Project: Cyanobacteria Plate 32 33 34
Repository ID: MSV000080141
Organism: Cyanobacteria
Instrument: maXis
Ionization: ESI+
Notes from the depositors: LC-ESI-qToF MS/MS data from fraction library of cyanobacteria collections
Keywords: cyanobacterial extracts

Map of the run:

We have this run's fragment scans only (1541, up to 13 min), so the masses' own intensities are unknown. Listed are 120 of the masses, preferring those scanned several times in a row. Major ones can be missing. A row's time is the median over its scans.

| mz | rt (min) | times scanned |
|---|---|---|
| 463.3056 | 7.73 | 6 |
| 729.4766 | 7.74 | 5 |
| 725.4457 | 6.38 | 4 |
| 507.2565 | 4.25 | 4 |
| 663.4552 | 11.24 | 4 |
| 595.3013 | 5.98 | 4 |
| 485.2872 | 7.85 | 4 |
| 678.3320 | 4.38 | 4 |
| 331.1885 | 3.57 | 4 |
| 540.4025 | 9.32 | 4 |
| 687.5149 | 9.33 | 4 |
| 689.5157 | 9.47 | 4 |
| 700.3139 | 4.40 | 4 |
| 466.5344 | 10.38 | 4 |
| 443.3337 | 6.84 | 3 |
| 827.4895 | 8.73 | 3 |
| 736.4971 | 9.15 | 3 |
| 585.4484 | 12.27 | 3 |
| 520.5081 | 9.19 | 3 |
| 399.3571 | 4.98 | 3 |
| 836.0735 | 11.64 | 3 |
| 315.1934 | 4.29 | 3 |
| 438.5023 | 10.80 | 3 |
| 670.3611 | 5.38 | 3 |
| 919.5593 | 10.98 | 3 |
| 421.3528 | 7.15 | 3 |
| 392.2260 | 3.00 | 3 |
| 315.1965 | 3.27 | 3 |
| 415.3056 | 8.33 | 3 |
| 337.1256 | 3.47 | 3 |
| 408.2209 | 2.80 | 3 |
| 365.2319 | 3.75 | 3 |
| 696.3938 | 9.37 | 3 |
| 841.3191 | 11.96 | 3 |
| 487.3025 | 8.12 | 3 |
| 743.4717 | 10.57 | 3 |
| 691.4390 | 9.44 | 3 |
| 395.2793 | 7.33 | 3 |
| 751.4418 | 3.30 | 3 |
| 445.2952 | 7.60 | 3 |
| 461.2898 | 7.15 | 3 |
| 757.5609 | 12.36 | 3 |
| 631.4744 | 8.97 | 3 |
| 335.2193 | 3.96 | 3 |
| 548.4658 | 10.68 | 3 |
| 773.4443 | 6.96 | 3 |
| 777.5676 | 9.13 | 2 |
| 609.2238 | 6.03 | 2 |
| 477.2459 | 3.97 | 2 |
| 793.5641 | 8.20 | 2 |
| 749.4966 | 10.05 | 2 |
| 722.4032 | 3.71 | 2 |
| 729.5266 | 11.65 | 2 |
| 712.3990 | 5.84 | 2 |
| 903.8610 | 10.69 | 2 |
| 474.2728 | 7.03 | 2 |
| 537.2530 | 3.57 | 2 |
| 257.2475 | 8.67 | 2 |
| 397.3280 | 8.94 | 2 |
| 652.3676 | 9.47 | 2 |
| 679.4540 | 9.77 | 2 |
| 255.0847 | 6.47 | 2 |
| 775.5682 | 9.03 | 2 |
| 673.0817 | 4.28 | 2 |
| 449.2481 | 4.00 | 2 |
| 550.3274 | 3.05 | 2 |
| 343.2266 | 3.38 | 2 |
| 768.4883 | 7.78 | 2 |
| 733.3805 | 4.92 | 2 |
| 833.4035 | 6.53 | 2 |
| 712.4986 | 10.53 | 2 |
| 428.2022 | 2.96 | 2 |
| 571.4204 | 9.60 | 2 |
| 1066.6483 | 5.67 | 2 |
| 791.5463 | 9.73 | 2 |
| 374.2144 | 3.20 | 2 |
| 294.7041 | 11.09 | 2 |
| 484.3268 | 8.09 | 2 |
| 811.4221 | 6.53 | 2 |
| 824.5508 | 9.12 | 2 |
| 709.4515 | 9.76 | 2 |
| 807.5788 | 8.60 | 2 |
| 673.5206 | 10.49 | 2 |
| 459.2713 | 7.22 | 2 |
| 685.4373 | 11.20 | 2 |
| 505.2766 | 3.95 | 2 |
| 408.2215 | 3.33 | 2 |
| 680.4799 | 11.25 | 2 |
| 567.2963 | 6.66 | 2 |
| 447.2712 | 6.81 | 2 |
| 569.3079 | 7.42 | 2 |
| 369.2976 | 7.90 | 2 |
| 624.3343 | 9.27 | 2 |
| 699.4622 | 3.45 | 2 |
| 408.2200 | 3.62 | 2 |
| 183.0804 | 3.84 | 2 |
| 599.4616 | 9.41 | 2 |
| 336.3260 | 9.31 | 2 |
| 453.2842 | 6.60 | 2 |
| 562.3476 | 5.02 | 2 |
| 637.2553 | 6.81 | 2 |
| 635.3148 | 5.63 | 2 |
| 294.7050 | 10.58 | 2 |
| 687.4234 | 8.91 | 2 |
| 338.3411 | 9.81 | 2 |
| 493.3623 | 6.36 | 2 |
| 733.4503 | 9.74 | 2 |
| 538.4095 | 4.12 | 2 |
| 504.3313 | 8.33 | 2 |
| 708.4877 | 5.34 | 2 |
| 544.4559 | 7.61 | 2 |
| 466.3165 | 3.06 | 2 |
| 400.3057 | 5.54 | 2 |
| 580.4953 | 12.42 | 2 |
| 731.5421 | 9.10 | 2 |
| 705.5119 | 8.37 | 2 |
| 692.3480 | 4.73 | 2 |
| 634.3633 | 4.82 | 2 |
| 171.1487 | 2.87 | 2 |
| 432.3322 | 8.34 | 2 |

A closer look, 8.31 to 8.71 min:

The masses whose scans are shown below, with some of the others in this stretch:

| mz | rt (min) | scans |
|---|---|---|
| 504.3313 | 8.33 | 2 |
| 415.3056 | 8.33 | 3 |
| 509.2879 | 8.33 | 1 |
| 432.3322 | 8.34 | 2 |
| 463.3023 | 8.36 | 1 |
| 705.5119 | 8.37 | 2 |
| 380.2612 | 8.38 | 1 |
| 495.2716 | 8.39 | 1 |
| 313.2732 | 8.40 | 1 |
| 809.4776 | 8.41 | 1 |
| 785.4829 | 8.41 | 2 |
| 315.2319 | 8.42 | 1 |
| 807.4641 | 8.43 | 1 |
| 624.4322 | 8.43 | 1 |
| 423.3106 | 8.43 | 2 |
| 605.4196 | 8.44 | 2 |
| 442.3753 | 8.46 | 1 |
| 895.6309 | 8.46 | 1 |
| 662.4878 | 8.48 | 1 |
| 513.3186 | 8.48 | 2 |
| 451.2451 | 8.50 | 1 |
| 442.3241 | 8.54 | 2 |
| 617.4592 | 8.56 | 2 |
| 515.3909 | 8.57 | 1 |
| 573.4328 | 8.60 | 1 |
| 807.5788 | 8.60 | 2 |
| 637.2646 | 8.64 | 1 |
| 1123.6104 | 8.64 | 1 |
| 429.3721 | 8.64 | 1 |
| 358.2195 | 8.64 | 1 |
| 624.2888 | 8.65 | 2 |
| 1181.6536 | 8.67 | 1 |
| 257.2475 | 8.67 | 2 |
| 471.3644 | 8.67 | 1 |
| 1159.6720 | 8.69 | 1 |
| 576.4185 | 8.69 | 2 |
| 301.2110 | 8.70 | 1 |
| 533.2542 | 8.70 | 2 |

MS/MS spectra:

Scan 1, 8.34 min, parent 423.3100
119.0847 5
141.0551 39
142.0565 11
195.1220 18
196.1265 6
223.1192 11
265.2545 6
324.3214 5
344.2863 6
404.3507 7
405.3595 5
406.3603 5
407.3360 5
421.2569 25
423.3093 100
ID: By mass alone: 141.0551 C7H9O3+, 119.0847 C9H11+. No formula scored well. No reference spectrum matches.

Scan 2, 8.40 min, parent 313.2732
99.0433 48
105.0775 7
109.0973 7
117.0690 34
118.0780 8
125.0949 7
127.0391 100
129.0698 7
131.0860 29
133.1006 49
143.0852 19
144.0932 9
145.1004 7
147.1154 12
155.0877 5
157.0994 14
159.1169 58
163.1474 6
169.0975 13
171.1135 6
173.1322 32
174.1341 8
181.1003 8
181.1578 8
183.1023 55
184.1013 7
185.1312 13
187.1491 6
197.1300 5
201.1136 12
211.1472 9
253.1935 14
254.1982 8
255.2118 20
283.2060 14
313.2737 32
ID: Best ion formula, uncertain: C19H37O3+. This spectrum alone may not be enough to confirm it.

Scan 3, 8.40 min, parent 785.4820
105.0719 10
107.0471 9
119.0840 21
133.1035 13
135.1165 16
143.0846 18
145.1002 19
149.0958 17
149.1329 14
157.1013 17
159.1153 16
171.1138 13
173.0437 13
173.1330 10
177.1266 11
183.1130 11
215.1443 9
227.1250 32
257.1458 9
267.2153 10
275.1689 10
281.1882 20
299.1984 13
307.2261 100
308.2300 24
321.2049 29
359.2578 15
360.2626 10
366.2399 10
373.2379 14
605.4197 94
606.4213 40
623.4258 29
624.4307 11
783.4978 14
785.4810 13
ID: Losses from the precursor: C6H10O5 to 623.4258, C6H12O6 to 605.4197. By mass alone: 173.1330 C13H17+, 157.1013 C12H13+, 149.1329 C11H17+, 135.1165 C10H15+. No formula scored well. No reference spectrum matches.

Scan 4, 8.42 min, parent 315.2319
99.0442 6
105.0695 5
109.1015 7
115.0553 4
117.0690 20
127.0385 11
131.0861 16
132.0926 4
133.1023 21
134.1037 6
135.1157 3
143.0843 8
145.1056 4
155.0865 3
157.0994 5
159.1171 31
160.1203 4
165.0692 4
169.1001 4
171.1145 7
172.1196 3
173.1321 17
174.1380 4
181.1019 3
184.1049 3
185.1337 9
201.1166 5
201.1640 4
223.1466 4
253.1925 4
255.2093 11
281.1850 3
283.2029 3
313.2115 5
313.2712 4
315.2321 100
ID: C21H31O2+; most likely C21H30O2 as [M+H]+. No structure assigned.
Possible structures for C21H30O2 [M+H]+ (probability): Methyl dehydroabietate, COC(=O)C1(C)CCCC2(C)c3ccc(C(C)C)cc3CCC12, p=45%; something else, p=55%
Peaks: 315.2321: precursor; 255.2093: C19H27+ (C2H4O2 lost); 201.1640: C15H21+; 173.1321: C13H17+; 169.1001: C13H13+; 165.0692: C13H9+; 159.1171: C12H15+; 155.0865: C12H11+; 135.1157: C10H15+; 132.0926: C10H12+•; 131.0861: C10H11+; 117.0690: C9H9+; 109.1015: C8H13+; 105.0695: C8H9+; 99.0442: C5H7O2+

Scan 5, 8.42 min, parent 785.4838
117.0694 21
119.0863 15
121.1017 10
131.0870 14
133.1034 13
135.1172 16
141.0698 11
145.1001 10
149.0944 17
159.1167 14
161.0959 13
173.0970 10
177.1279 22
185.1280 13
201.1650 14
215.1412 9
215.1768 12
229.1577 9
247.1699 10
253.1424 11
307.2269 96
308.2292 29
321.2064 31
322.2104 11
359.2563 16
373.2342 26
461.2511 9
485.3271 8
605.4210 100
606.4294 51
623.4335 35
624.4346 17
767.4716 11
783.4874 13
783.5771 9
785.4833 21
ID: Losses from the precursor: H2O to 767.4716, C6H10O5 to 623.4335, C6H12O6 to 605.4210. By mass alone: 159.1167 C12H15+, 141.0698 C11H9+, 135.1172 C10H15+, 121.1017 C9H13+, 119.0863 C9H11+, 117.0694 C9H9+. No formula scored well. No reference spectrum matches.

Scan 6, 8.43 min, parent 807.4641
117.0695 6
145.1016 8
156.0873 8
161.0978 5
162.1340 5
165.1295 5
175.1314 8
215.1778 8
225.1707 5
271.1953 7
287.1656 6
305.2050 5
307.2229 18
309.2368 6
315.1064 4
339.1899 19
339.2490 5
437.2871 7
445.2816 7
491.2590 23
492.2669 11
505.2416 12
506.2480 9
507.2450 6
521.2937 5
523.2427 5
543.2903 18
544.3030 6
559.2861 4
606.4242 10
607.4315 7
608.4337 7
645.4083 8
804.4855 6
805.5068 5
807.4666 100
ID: Losses from the precursor: C6H10O5 to 645.4083. By mass alone: 145.1016 C11H13+, 117.0695 C9H9+. No formula scored well. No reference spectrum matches.

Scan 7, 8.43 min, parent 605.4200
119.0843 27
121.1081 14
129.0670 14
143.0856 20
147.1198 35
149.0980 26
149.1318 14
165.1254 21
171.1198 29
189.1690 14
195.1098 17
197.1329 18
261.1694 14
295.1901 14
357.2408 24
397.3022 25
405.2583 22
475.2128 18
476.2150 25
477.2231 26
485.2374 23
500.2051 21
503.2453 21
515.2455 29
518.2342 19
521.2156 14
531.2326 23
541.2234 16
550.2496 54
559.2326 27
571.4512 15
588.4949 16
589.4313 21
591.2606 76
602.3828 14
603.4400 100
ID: By mass alone: 149.1318 C11H17+, 143.0856 C11H11+. No formula scored well. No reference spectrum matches.

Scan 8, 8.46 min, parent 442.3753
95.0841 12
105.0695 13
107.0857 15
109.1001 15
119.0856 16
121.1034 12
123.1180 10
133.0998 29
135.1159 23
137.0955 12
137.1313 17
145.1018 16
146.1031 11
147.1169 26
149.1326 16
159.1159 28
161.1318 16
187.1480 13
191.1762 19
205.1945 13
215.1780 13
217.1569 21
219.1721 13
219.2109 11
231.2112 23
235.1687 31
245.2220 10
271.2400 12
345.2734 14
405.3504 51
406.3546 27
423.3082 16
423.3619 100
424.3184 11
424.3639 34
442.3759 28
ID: Losses from the precursor: 2 H2O to 406.3546. By mass alone: 161.1318 C12H17+, 149.1326 C11H17+, 147.1169 C11H15+, 145.1018 C11H13+, 119.0856 C9H11+, 107.0857 C8H11+, 105.0695 C8H9+. No formula scored well. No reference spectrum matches.

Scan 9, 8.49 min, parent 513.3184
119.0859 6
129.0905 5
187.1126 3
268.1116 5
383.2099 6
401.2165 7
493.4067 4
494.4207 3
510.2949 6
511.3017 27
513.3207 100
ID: By mass alone: 119.0859 C9H11+. Formula candidates: C26H45N2O8+ 0.10. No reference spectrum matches.

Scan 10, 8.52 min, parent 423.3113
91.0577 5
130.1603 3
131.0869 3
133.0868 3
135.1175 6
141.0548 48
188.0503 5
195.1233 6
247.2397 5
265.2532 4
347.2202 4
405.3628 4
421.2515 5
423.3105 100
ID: By mass alone: 135.1175 C10H15+, 133.0868 C6H13O3+. No formula scored well. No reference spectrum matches.

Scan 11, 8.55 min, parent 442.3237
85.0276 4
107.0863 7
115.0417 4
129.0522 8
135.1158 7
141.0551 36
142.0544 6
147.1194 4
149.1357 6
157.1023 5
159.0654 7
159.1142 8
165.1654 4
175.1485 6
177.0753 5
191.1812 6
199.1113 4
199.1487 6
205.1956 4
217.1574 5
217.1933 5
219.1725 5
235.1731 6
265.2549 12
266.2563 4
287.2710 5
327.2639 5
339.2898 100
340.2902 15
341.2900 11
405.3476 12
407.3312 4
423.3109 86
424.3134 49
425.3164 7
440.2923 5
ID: Losses from the precursor: H2O to 424.3134. By mass alone: 141.0551 C7H9O3+, 107.0863 C8H11+. No formula scored well. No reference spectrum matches.

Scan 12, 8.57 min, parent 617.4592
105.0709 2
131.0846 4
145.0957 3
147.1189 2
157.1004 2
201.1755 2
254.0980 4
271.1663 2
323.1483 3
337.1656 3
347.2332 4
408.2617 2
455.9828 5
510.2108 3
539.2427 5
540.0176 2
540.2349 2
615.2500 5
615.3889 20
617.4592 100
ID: By mass alone: 157.1004 C12H13+, 105.0709 C8H9+. No formula scored well. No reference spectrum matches.

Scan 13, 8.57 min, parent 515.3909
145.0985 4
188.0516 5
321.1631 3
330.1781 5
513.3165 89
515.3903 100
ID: Best ion formula, uncertain: C27H56NaO7+. This ion alone may not settle the call.

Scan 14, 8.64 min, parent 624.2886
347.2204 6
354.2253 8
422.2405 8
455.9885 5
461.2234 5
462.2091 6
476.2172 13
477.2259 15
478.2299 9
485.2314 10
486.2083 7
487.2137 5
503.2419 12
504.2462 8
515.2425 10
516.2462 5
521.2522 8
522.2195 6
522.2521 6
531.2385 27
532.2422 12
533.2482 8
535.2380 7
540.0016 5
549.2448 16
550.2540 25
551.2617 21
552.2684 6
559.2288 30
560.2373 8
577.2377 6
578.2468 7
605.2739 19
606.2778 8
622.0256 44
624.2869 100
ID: Losses from the precursor: C2H6O to 578.2468, C6H10O4 to 478.2299. No formula scored well. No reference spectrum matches.

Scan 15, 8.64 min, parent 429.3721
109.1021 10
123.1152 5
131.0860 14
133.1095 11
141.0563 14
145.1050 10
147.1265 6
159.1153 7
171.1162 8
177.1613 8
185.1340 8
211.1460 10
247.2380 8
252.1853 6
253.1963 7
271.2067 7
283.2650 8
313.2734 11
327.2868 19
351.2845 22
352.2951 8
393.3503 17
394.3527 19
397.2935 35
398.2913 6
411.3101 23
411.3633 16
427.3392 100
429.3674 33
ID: Best ion formula, uncertain: C29H49O2+. Much of the strong signal is not assigned to this ion.

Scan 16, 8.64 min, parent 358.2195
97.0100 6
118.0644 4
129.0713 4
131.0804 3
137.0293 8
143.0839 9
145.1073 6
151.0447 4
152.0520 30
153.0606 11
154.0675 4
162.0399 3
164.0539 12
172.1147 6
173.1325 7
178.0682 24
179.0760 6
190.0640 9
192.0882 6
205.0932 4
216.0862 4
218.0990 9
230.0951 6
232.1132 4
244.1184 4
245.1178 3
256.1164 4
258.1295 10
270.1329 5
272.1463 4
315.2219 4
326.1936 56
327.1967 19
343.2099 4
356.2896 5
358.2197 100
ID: C22H32NOS+; most likely C22H31NOS as [M+H]+. No structure assigned.
Possible structures for C22H31NOS [M+H]+ (probability): C=CCC(CCC=CC=CCCC=Cc1csc(C2CC2C)n1)OC (in silico), p=11%; C=CCC(O)CCC(C)=CC=CCCC=Cc1csc(C2CC2C)n1, p=10%; something else, p=79%
Peaks: 358.2197: precursor; 326.1936: C21H28NS+ (CH4O lost); 272.1463: C17H22NS+ (C5H10O lost); 258.1295: C16H20NS+; 256.1164: C16H18NS+; 218.0990: C13H16NS+; 179.0760: C10H13NS+•; 178.0682: C10H12NS+; 173.1325: C13H17+; 172.1147: C9H18NS+; 164.0539: C9H10NS+; 154.0675: C8H12NS+; 153.0606: C8H11NS+•; 152.0520: C8H10NS+; 137.0293: C7H7NS+•; 118.0644: C8H8N+; 97.0100: C5H5S+

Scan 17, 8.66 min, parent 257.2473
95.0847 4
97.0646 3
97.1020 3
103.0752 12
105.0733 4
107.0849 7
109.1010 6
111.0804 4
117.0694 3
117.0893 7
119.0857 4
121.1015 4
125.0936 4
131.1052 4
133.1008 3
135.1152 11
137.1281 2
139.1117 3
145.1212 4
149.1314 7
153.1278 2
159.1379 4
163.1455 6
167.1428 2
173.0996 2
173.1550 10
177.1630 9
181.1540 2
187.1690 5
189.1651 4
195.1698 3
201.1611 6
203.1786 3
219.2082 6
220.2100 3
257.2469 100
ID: C16H33O2+; most likely C16H32O2 as [M+H]+. No structure assigned.

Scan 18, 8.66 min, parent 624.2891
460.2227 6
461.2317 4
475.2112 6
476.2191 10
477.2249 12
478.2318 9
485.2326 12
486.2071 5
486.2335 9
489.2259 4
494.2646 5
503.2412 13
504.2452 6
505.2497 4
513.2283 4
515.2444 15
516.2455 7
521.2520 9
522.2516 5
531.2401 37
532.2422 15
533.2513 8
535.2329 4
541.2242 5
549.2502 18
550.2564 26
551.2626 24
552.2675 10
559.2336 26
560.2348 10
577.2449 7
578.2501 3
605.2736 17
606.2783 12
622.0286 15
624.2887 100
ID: Losses from the precursor: H2O to 606.2783, C6H10O4 to 478.2318. No formula scored well. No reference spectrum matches.

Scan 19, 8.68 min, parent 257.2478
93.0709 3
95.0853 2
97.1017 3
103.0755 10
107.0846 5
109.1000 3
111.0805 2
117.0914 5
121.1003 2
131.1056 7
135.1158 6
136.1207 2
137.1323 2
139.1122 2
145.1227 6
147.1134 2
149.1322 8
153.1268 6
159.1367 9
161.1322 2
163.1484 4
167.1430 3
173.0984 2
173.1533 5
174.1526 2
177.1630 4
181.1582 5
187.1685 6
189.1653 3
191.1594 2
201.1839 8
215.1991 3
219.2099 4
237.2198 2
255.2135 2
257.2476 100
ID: Best ion formula, uncertain: C16H33O2+.
Possible structures for C16H32O2 [M+H]+ (probability): Methyl pentadecanoate, CCCCCCCCCCCCCCC(=O)OC, p=18%; something else, p=82%
Peaks: 257.2476: precursor; 215.1991: C13H27O2+ (C3H6 lost); 201.1839: C12H25O2+ (C4H8 lost); 187.1685: C11H23O2+ (C5H10 lost); 177.1630: C13H21+; 173.1533: C10H21O2+ (C6H12 lost); 145.1227: C8H17O2+; 139.1122: C9H15O+; 137.1323: C10H17+; 135.1158: C10H15+; 131.1056: C7H15O2+; 121.1003: C9H13+; 117.0914: C6H13O2+; 111.0805: C7H11O+; 107.0846: C8H11+; 103.0755: C5H11O2+; 97.1017: C7H13+; 95.0853: C7H11+; 93.0709: C7H9+

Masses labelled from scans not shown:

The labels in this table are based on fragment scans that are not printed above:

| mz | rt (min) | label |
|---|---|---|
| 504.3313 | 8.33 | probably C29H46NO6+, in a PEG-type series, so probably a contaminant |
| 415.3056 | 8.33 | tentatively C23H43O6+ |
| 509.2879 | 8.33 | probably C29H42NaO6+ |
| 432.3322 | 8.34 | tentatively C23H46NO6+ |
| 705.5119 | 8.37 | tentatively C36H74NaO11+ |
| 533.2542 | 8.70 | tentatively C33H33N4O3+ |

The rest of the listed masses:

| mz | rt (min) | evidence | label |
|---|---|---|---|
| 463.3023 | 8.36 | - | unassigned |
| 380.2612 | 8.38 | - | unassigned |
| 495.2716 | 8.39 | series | probably an ethoxylated polymer, in a series 44.026 Da apart in neutral mass |
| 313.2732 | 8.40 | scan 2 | tentatively C19H37O3+ |
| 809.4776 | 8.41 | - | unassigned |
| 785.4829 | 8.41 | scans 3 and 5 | unassigned |
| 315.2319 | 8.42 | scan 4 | probably C21H30O2 [M+H]+ |
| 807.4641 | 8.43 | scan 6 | unassigned |
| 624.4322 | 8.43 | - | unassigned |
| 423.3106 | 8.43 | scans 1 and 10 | unassigned |
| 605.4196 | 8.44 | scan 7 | unassigned |
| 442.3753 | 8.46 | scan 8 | unassigned |
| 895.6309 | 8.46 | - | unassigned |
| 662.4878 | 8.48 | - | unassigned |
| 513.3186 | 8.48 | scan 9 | unassigned |
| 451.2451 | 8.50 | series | probably an ethoxylated polymer, in a series 44.026 Da apart in neutral mass |
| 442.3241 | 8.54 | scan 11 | unassigned |
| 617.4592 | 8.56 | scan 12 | unassigned |
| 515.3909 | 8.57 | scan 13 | tentatively C27H56NaO7+, in a PEG-type series, so probably a contaminant |
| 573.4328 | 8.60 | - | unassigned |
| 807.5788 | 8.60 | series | probably an ethoxylated polymer, in a series 44.026 Da apart in neutral mass |
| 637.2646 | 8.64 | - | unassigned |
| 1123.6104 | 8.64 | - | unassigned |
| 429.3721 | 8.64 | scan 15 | tentatively C29H49O2+ (the spectrum may be mixed) |
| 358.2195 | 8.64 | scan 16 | probably C22H31NOS [M+H]+ |
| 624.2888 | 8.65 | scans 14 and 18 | unassigned |
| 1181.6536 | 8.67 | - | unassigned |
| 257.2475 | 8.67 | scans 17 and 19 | probably C16H32O2 [M+H]+ |
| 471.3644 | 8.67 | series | probably an ethoxylated polymer, in a series 44.026 Da apart in neutral mass |
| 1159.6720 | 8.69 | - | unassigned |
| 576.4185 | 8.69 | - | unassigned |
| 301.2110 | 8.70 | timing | probably [M+2Na-H]+ of the molecule that gives 257.2475 (C16H32O2) |

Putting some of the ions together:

- At 8.67 min, 2 masses probably come from one molecule, C16H32O2: 257.2475 [M+H]+ and 301.2110 [M+2Na-H]+.